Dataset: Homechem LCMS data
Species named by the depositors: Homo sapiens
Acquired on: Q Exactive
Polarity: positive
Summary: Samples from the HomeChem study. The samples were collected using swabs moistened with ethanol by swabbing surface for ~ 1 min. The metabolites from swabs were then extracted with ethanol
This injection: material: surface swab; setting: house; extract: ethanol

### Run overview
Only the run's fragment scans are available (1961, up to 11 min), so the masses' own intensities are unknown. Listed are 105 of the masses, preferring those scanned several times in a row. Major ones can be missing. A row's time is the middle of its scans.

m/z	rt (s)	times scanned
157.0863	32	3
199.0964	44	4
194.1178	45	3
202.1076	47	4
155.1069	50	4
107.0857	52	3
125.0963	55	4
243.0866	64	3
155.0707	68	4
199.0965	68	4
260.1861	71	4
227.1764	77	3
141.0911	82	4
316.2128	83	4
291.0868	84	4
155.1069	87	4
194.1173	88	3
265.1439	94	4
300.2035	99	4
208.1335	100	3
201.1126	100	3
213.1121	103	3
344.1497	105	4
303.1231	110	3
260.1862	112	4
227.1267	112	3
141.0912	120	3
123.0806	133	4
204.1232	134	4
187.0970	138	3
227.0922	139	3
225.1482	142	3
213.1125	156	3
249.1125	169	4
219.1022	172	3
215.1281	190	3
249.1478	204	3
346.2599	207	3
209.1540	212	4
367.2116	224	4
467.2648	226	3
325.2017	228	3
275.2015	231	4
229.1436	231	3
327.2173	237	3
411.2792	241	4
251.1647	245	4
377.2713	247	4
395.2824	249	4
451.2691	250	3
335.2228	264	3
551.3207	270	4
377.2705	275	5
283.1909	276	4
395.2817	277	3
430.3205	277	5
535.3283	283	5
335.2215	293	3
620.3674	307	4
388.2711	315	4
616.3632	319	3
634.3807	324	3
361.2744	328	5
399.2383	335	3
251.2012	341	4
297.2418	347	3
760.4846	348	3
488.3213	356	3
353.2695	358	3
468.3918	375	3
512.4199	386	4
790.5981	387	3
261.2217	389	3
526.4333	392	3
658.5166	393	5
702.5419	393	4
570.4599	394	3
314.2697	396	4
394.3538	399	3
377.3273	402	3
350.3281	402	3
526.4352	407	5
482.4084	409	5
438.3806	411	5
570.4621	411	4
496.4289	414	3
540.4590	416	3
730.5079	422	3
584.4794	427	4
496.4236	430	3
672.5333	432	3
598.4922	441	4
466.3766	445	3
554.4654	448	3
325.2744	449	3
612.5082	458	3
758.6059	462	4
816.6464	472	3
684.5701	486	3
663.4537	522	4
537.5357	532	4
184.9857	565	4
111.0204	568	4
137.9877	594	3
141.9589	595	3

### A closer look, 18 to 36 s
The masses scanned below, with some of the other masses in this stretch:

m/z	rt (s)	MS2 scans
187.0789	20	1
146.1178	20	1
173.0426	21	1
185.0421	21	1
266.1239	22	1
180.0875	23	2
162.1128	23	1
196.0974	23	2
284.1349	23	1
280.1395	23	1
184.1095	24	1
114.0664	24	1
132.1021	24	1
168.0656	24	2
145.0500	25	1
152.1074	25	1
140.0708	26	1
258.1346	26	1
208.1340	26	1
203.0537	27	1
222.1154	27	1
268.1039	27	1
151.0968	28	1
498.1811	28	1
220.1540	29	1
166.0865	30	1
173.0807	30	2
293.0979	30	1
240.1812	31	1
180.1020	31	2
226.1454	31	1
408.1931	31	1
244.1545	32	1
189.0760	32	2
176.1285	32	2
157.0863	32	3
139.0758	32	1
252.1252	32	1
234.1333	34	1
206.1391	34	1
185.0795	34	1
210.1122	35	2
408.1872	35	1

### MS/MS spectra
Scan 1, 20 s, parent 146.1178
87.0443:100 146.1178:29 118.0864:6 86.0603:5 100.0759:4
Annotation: Composition C7H16NO2+; not identified further. Class: Carboxylic acids and derivatives.
Peaks: 146.1178: C7H16NO2+ (precursor); 118.0864: C5H12NO2+ (loss of C2H4); 100.0759: C5H10NO+ (loss of C2H6O); 87.0443: C4H7O2+ (loss of C3H9N); 86.0603: C4H8NO+ (loss of C3H8O)

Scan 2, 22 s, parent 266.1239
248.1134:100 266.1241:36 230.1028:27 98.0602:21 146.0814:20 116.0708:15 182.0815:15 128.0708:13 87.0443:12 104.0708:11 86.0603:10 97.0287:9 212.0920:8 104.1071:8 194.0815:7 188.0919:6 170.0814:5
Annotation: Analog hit: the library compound | O=CC(NCC(O)CO)C(O)C(O)C(O)CO | [M+H]+ | delta +12.0000 | +C. So [M+H]+ of C10H19NO7. The link is tentative.
Peaks: 266.1241: C10H20NO7+ (precursor); 248.1134: C10H18NO6+ (loss of H2O); 230.1028: C10H16NO5+ (loss of 2 H2O); 212.0920: C10H14NO4+ (loss of 3 H2O); 194.0815: C10H12NO3+; 188.0919: C8H14NO4+ (loss of C2H6O3); 182.0815: C9H12NO3+; 170.0814: C8H12NO3+; 146.0814: C6H12NO3+ (loss of C4H8O4); 128.0708: C6H10NO2+ (loss of C4H10O5); 116.0708: C5H10NO2+ (loss of C5H10O5); 104.0708: C4H10NO2+ (loss of C6H10O5); 98.0602: C5H8NO+ (loss of C5H12O6); 97.0287: C5H5O2+; 86.0603: C4H8NO+ (loss of C6H12O6)

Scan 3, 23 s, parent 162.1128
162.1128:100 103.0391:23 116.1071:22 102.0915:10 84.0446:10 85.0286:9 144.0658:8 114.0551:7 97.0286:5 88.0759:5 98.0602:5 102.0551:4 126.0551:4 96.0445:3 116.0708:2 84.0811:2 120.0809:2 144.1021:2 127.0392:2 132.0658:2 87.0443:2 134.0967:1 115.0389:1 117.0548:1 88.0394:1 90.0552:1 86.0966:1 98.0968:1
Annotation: Composition C7H16NO3+; not identified further.
Peaks: 162.1128: C7H16NO3+ (precursor); 144.1021: C7H14NO2+ (loss of H2O); 132.0658: C5H10NO3+ (loss of C2H6); 117.0548: C5H9O3+ (loss of C2H7N); 116.1071: C6H14NO+ (loss of CH2O2); 116.0708: C5H10NO2+ (loss of C2H6O); 114.0551: C5H8NO2+; 103.0391: C4H7O3+ (loss of C3H9N); 102.0915: C5H12NO+ (loss of C2H4O2); 102.0551: C4H8NO2+ (loss of C3H8O); 98.0968: C6H12N+ (loss of CH2O2 + H2O); 98.0602: C5H8NO+; 96.0445: C5H6NO+; 90.0552: C3H8NO2+ (loss of C4H8O); 88.0759: C4H10NO+ (loss of C3H6O2); 88.0394: C3H6NO2+ (loss of C4H10O); 87.0443: C4H7O2+ (loss of C3H9NO); 86.0966: C5H12N+ (loss of C2H4O3); 85.0286: C4H5O2+; 84.0811: C5H10N+ (loss of C2H6O3); 84.0446: C4H6NO+

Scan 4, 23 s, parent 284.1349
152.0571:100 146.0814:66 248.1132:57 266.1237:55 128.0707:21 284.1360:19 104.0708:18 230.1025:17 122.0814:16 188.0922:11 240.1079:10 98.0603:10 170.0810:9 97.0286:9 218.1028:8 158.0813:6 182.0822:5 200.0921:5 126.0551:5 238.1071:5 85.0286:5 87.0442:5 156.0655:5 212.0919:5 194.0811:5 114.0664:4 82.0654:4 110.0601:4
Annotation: Composition C10H22NO8+; not identified further.
Peaks: 284.1360: C10H22NO8+ (precursor); 266.1237: C10H20NO7+ (loss of H2O); 248.1132: C10H18NO6+ (loss of 2 H2O); 240.1079: C8H18NO7+ (loss of C2H4O); 230.1025: C10H16NO5+ (loss of 3 H2O); 218.1028: C9H16NO5+; 212.0919: C10H14NO4+; 200.0921: C9H14NO4+; 194.0811: C10H12NO3+; 188.0922: C8H14NO4+; 182.0822: C9H12NO3+; 170.0810: C8H12NO3+; 158.0813: C7H12NO3+; 156.0655: C7H10NO3+; 146.0814: C6H12NO3+ (loss of C4H10O5); 128.0707: C6H10NO2+; 126.0551: C6H8NO2+; 122.0814: C4H12NO3+ (loss of C6H10O5); 110.0601: C6H8NO+; 104.0708: C4H10NO2+ (loss of C6H12O6); 98.0603: C5H8NO+; 97.0286: C5H5O2+; 87.0442: C4H7O2+ (loss of C6H15NO6); 85.0286: C4H5O2+; 82.0654: C5H8N+

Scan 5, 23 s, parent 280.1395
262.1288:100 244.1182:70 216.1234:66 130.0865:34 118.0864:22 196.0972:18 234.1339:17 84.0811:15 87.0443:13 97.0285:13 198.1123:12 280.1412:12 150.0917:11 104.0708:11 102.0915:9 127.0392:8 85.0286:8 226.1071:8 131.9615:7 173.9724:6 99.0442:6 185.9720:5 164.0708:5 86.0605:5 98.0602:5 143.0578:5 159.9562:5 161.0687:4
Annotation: Ion C11H22NO7+, likely [M+H]+ of C11H21NO7; structure open.
Possible structures for C11H21NO7 [M+H]+ (probability): N-(1-Deoxy-1-fructosyl)valine, CC(C)C(NCC1(O)OC(CO)C(O)C1O)C(=O)O, p=15%; CC(C)C(NCC(=O)C(O)C(O)C(O)CO)C(=O)O, p=8%; N-(1-deoxy-fructopyranos-1-yl)-valine betaine, CC(C)C(NCC1(O)OCC(O)C(O)C1O)C(=O)O, p=7%; none of these, p=70%
Peaks: 280.1412: C11H22NO7+ (precursor); 262.1288: C11H20NO6+ (loss of H2O); 244.1182: C11H18NO5+ (loss of 2 H2O); 234.1339: C10H20NO5+ (loss of CH2O2); 226.1071: C11H16NO4+ (loss of 3 H2O); 216.1234: C10H18NO4+ (loss of CH2O2 + H2O); 198.1123: C10H16NO3+; 196.0972: C10H14NO3+; 164.0708: C9H10NO2+; 150.0917: C9H12NO+; 130.0865: C6H12NO2+ (loss of C5H10O5); 127.0392: C6H7O3+; 118.0864: C5H12NO2+ (loss of C6H10O5); 104.0708: C4H10NO2+ (loss of C7H12O5); 102.0915: C5H12NO+ (loss of C6H10O6); 99.0442: C5H7O2+ (loss of C6H15NO5); 98.0602: C5H8NO+ (loss of C6H14O6); 97.0285: C5H5O2+; 87.0443: C4H7O2+ (loss of C7H15NO5); 86.0605: C4H8NO+ (loss of C7H14O6); 85.0286: C4H5O2+ (loss of C7H17NO5); 84.0811: C5H10N+ (loss of C6H12O7)

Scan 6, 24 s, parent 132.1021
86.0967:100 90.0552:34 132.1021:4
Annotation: Ion C6H14NO2+, likely [M+H]+ of C6H13NO2; structure open.
Possible structures for C6H13NO2 [M+H]+ (probability): 2-(propan-2-ylamino)propanoic acid, CC(C)NC(C)C(=O)O, p=14%; 2-(propylamino)propanoic acid, CCCNC(C)C(=O)O, p=4%; Isoleucine, CCC(C)C(N)C(=O)O, p=3%; none of these, p=79%
Peaks: 132.1021: C6H14NO2+ (precursor); 90.0552: C3H8NO2+ (loss of C3H6); 86.0967: C5H12N+ (loss of CH2O2)

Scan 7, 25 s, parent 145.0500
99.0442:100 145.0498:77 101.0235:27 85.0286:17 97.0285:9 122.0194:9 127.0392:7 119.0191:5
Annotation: Composition C6H9O4+; not identified further.
Peaks: 145.0498: C6H9O4+ (precursor); 127.0392: C6H7O3+ (loss of H2O); 101.0235: C4H5O3+ (loss of C2H4O); 99.0442: C5H7O2+ (loss of CH2O2); 97.0285: C5H5O2+ (loss of CH4O2); 85.0286: C4H5O2+ (loss of C2H4O2)

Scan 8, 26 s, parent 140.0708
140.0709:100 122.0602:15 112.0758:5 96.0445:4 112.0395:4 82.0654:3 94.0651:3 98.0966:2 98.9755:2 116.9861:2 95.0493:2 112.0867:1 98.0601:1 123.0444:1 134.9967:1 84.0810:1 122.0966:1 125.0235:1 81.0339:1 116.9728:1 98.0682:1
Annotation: Composition C7H10NO2+; not identified further.
Peaks: 140.0709: C7H10NO2+ (precursor); 123.0444: C7H7O2+ (loss of NH3); 122.0602: C7H8NO+ (loss of H2O); 112.0758: C6H10NO+ (loss of CO); 112.0395: C5H6NO2+ (loss of C2H4); 98.0601: C5H8NO+ (loss of C2H2O); 96.0445: C5H6NO+ (loss of C2H4O); 95.0493: C6H7O+ (loss of CH3NO); 94.0651: C6H8N+ (loss of CH2O2); 84.0810: C5H10N+ (loss of C2O2); 82.0654: C5H8N+ (loss of C2H2O2); 81.0339: C5H5O+ (loss of C2H5NO)

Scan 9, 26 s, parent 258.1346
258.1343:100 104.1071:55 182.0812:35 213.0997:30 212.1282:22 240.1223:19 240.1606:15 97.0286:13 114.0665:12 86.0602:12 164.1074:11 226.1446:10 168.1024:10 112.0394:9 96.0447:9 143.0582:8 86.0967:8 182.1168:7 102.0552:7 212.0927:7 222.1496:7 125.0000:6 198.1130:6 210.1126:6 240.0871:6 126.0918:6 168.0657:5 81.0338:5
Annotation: Composition C12H20NO5+; not identified further.
Peaks: 258.1343: C12H20NO5+ (precursor); 240.1223: C12H18NO4+ (loss of H2O); 213.0997: C10H15NO4+•; 212.1282: C11H18NO3+ (loss of CH2O2); 212.0927: C10H14NO4+ (loss of C2H6O); 210.1126: C11H16NO3+ (loss of CH4O2); 198.1130: C10H16NO3+ (loss of C2H4O2); 182.0812: C9H12NO3+ (loss of C3H8O2); 168.1024: C9H14NO2+ (loss of C3H6O3); 168.0657: C8H10NO3+ (loss of C4H10O2); 164.1074: C10H14NO+ (loss of C2H6O4); 126.0918: C7H12NO+ (loss of C5H8O4); 112.0394: C5H6NO2+ (loss of C7H14O3); 104.1071: C5H14NO+ (loss of C7H6O4); 102.0552: C4H8NO2+ (loss of C8H12O3); 97.0286: C5H5O2+ (loss of C7H15NO3); 96.0447: C5H6NO+ (loss of C7H14O4); 86.0967: C5H12N+ (loss of C7H8O5); 86.0602: C4H8NO+ (loss of C8H12O4); 81.0338: C5H5O+ (loss of C7H15NO4)

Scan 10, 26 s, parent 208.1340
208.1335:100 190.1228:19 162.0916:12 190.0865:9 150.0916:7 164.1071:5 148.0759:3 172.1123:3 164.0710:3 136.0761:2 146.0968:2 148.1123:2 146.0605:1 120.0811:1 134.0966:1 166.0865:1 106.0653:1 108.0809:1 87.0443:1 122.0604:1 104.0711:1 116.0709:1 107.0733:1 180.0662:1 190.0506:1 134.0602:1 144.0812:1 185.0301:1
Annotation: Composition C12H18NO2+; not identified further.
Peaks: 208.1335: C12H18NO2+ (precursor); 190.1228: C12H16NO+ (loss of H2O); 172.1123: C12H14N+ (loss of 2 H2O); 166.0865: C9H12NO2+ (loss of C3H6); 164.1071: C10H14NO+ (loss of C2H4O); 164.0710: C9H10NO2+ (loss of C3H8); 162.0916: C10H12NO+ (loss of C2H6O); 150.0916: C9H12NO+ (loss of C3H6O); 148.1123: C10H14N+ (loss of C2H4O2); 148.0759: C9H10NO+ (loss of C3H8O); 146.0968: C10H12N+ (loss of C2H6O2); 146.0605: C9H8NO+; 144.0812: C10H10N+; 136.0761: C8H10NO+ (loss of C4H8O); 134.0966: C9H12N+ (loss of C3H6O2); 134.0602: C8H8NO+ (loss of C4H10O); 122.0604: C7H8NO+ (loss of C5H10O); 120.0811: C8H10N+ (loss of C4H8O2); 116.0709: C5H10NO2+ (loss of C7H8); 108.0809: C7H10N+ (loss of C5H8O2); 106.0653: C7H8N+ (loss of C5H10O2); 104.0711: C4H10NO2+ (loss of C8H8); 87.0443: C4H7O2+ (loss of C8H11N)

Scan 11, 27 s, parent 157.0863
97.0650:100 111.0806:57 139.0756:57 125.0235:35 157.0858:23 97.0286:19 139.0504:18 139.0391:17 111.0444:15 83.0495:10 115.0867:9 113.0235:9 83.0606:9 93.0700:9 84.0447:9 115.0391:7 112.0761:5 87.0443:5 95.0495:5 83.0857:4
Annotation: Composition C8H13O3+; not identified further.
Peaks: 157.0858: C8H13O3+ (precursor); 139.0756: C8H11O2+ (loss of H2O); 115.0391: C5H7O3+ (loss of C3H6); 113.0235: C5H5O3+ (loss of C3H8); 111.0806: C7H11O+ (loss of CH2O2); 111.0444: C6H7O2+ (loss of C2H6O); 97.0650: C6H9O+ (loss of C2H4O2); 97.0286: C5H5O2+ (loss of C3H8O); 95.0495: C6H7O+ (loss of C2H6O2); 93.0700: C7H9+ (loss of CH2O2 + H2O); 87.0443: C4H7O2+ (loss of C4H6O); 83.0857: C6H11+ (loss of C2H2O3); 83.0495: C5H7O+ (loss of C3H6O2)

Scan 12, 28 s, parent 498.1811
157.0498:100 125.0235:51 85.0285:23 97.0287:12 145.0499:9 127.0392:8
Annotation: Ion C19H32NO14+, likely [M+NH4]+ of C19H28O14; structure open.
Possible structures for C19H28O14 [M+NH4]+ (probability): COc1cc(OC2OC(COC3OC(CO)C(O)C(O)C3O)C(O)C(O)C2O)cc(O)c1O (in silico), p=9%; COc1c(O)cc(OC2OC(COC3OC(CO)C(O)C(O)C3O)C(O)C(O)C2O)cc1O (in silico), p=4%; none of these, p=87%
Peaks: 157.0498: C7H9O4+; 145.0499: C6H9O4+; 127.0392: C6H7O3+; 125.0235: C6H5O3+; 97.0287: C5H5O2+; 85.0285: C4H5O2+

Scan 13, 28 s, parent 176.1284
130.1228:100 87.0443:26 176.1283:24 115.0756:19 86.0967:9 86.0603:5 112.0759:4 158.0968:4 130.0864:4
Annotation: Ion C8H18NO3+, likely [M+H]+ of C8H17NO3; structure open. Class: Carboxylic acids and derivatives.
Peaks: 176.1283: C8H18NO3+ (precursor); 130.1228: C7H16NO+ (loss of CH2O2); 130.0864: C6H12NO2+ (loss of C2H6O); 115.0756: C6H11O2+ (loss of C2H7NO); 112.0759: C6H10NO+; 87.0443: C4H7O2+ (loss of C4H11NO); 86.0967: C5H12N+ (loss of C3H6O3); 86.0603: C4H8NO+ (loss of C4H10O2)

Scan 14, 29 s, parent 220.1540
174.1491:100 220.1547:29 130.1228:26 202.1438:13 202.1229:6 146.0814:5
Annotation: Ion C10H22NO4+, likely [M+H]+ of C10H21NO4; structure open. Class: Carboxylic acids and derivatives.
Peaks: 220.1547: C10H22NO4+ (precursor); 202.1438: C10H20NO3+ (loss of H2O); 174.1491: C9H20NO2+ (loss of CH2O2); 146.0814: C6H12NO3+ (loss of C4H10O); 130.1228: C7H16NO+ (loss of C3H6O3)

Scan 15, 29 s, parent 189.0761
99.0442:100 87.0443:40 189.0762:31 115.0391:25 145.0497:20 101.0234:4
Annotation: Composition C8H13O5+; not identified further.
Peaks: 189.0762: C8H13O5+ (precursor); 145.0497: C6H9O4+ (loss of C2H4O); 115.0391: C5H7O3+ (loss of C3H6O2); 101.0234: C4H5O3+ (loss of C4H8O2); 99.0442: C5H7O2+ (loss of C3H6O3); 87.0443: C4H7O2+ (loss of C4H6O3)

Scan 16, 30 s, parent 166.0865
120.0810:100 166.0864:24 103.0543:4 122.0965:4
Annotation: Phenylalanine, C9H11NO2, [M+H]+, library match (level 2). SMILES NC(Cc1ccccc1)C(=O)O. (Carboxylic acids and derivatives).
Peaks: 166.0864: C9H12NO2+ (precursor); 120.0810: C8H10N+ (loss of CH2O2); 103.0543: C8H7+ (loss of CH5NO2)

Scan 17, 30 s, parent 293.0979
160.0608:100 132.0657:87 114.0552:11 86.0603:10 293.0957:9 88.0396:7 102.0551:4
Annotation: [M+H]+, C10H16N2O8, OC(=O)CN(CCN(CC(=O)O)CC(=O)O)CC(=O)O, EDTA [level 2].
Peaks: 293.0957: C10H17N2O8+ (precursor); 160.0608: C6H10NO4+ (*CCN(CC(=O)O)CC(=O)O); 132.0657: C5H10NO3+ (loss of C5H7NO5); 114.0552: C5H8NO2+ (loss of C5H9NO6); 102.0551: C4H8NO2+ (loss of C6H9NO6); 88.0396: C3H6NO2+; 86.0603: C4H8NO+

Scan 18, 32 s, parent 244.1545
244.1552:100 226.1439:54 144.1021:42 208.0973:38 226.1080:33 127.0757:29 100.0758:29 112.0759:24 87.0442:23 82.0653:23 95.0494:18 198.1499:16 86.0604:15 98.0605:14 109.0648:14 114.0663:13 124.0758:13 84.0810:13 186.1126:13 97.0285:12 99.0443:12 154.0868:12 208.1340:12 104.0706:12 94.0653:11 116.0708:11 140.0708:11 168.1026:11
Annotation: Composition C12H22NO4+; not identified further.
Peaks: 244.1552: C12H22NO4+ (precursor); 226.1439: C12H20NO3+ (loss of H2O); 208.1340: C12H18NO2+ (loss of 2 H2O); 198.1499: C11H20NO2+ (loss of CH2O2); 186.1126: C9H16NO3+ (loss of C3H6O); 168.1026: C9H14NO2+ (loss of C3H8O2); 154.0868: C8H12NO2+ (loss of C4H10O2); 144.1021: C7H14NO2+ (loss of C5H8O2); 140.0708: C7H10NO2+ (loss of C5H12O2); 127.0757: C7H11O2+ (loss of C5H11NO2); 124.0758: C7H10NO+ (loss of C5H12O3); 116.0708: C5H10NO2+ (loss of C7H12O2); 112.0759: C6H10NO+ (loss of C6H12O3); 109.0648: C7H9O+ (loss of C5H13NO3); 104.0706: C4H10NO2+ (loss of C8H12O2); 100.0758: C5H10NO+ (loss of C7H12O3); 99.0443: C5H7O2+ (loss of C7H15NO2); 98.0605: C5H8NO+ (loss of C7H14O3); 97.0285: C5H5O2+ (loss of C7H17NO2); 95.0494: C6H7O+ (loss of C6H15NO3); 94.0653: C6H8N+ (loss of C6H14O4); 87.0442: C4H7O2+ (loss of C8H15NO2); 86.0604: C4H8NO+ (loss of C8H14O3); 84.0810: C5H10N+ (loss of C7H12O4); 82.0653: C5H8N+ (loss of C7H14O4)

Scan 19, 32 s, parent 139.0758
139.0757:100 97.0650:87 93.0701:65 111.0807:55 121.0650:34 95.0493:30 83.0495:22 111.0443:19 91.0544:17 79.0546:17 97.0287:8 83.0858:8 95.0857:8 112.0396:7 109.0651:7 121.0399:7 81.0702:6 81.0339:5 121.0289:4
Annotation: Composition C8H11O2+; not identified further.
Peaks: 139.0757: C8H11O2+ (precursor); 121.0650: C8H9O+ (loss of H2O); 111.0807: C7H11O+ (loss of CO); 111.0443: C6H7O2+ (loss of C2H4); 109.0651: C7H9O+ (loss of CH2O); 97.0650: C6H9O+ (loss of C2H2O); 97.0287: C5H5O2+ (loss of C3H6); 95.0857: C7H11+ (loss of CO2); 95.0493: C6H7O+ (loss of C2H4O); 93.0701: C7H9+ (loss of CH2O2); 91.0544: C7H7+ (loss of CH4O2); 83.0858: C6H11+ (loss of C2O2); 83.0495: C5H7O+ (loss of C3H4O); 81.0702: C6H9+ (loss of C2H2O2); 81.0339: C5H5O+ (loss of C3H6O); 79.0546: C6H7+ (loss of C2H4O2)

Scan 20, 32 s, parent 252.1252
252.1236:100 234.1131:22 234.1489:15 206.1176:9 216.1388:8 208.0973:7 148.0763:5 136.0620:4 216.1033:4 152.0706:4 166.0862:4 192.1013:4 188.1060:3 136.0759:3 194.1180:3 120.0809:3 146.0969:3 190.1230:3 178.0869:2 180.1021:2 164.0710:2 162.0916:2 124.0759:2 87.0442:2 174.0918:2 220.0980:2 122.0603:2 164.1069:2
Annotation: Neutral losses: 2 H2O to 216.1033. Low-mass fragments fit 146.0969 C10H12N+, 136.0759 C8H10NO+, 122.0603 C7H8NO+, 120.0809 C8H10N+, 87.0442 C4H7O2+.

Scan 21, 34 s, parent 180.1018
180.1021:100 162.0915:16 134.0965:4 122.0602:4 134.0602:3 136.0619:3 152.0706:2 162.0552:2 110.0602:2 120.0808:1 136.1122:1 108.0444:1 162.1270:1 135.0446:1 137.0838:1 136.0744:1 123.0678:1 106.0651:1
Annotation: Ion C10H14NO2+, likely [M+H]+ of C10H13NO2; structure open.
Possible structures for C10H13NO2 [M+H]+ (probability): Maltoxazine, O=C1CCC2=C1N1CCCC1OC2, p=6%; CC(O)=C1CC(=O)C2=C1CCCN2, p=4%; none of these, p=90%
Peaks: 180.1021: C10H14NO2+ (precursor); 162.0915: C10H12NO+ (loss of H2O); 152.0706: C8H10NO2+ (loss of C2H4); 136.1122: C9H14N+ (loss of CO2); 135.0446: C8H7O2+ (loss of C2H7N); 134.0965: C9H12N+ (loss of CH2O2); 134.0602: C8H8NO+ (loss of C2H6O); 122.0602: C7H8NO+ (loss of C3H6O); 120.0808: C8H10N+ (loss of C2H4O2); 110.0602: C6H8NO+ (loss of C4H6O); 108.0444: C6H6NO+ (loss of C4H8O); 106.0651: C7H8N+ (loss of C3H6O2)

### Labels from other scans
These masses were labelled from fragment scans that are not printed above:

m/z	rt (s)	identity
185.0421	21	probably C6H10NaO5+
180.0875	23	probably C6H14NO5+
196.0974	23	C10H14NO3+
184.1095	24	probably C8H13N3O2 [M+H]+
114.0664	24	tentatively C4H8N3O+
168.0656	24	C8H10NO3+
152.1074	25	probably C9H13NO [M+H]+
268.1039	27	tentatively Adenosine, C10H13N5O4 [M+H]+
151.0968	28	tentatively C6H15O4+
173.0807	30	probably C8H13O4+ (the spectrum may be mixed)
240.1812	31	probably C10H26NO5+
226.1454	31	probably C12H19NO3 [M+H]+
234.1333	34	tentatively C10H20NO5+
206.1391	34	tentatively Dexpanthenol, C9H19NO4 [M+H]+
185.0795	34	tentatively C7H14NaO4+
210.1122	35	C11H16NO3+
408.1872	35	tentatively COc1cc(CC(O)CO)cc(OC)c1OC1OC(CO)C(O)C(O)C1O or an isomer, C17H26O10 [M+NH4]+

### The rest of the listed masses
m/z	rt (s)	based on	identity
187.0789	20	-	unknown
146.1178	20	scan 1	C7H16NO2+
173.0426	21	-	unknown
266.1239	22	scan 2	probably C10H19NO7 [M+H]+
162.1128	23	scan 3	C7H16NO3+
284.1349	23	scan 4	C10H22NO8+
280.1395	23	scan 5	probably C11H21NO7 [M+H]+
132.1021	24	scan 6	probably C6H13NO2 [M+H]+
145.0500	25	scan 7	C6H9O4+
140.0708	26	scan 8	C7H10NO2+
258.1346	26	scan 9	C12H20NO5+
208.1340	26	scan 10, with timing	probably [M+H-H2O]+ of the molecule that gives 226.1454 (C12H19NO3)
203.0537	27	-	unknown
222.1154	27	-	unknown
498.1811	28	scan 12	probably C19H28O14 [M+NH4]+
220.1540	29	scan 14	probably C10H21NO4 [M+H]+
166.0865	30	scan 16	putatively Phenylalanine, C9H11NO2 [M+H]+
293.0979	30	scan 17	putatively EDTA, C10H16N2O8 [M+H]+, usually a lab contaminant
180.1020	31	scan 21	probably C10H13NO2 [M+H]+
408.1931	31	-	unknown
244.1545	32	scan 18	C12H22NO4+
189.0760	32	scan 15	C8H13O5+
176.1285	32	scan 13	probably C8H17NO3 [M+H]+
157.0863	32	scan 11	C8H13O3+
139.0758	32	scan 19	C8H11O2+
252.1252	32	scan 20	unknown

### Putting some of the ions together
- At 31 s, 2 masses probably come from one molecule, C12H19NO3: 226.1454 [M+H]+ and 208.1340 [M+H-H2O]+.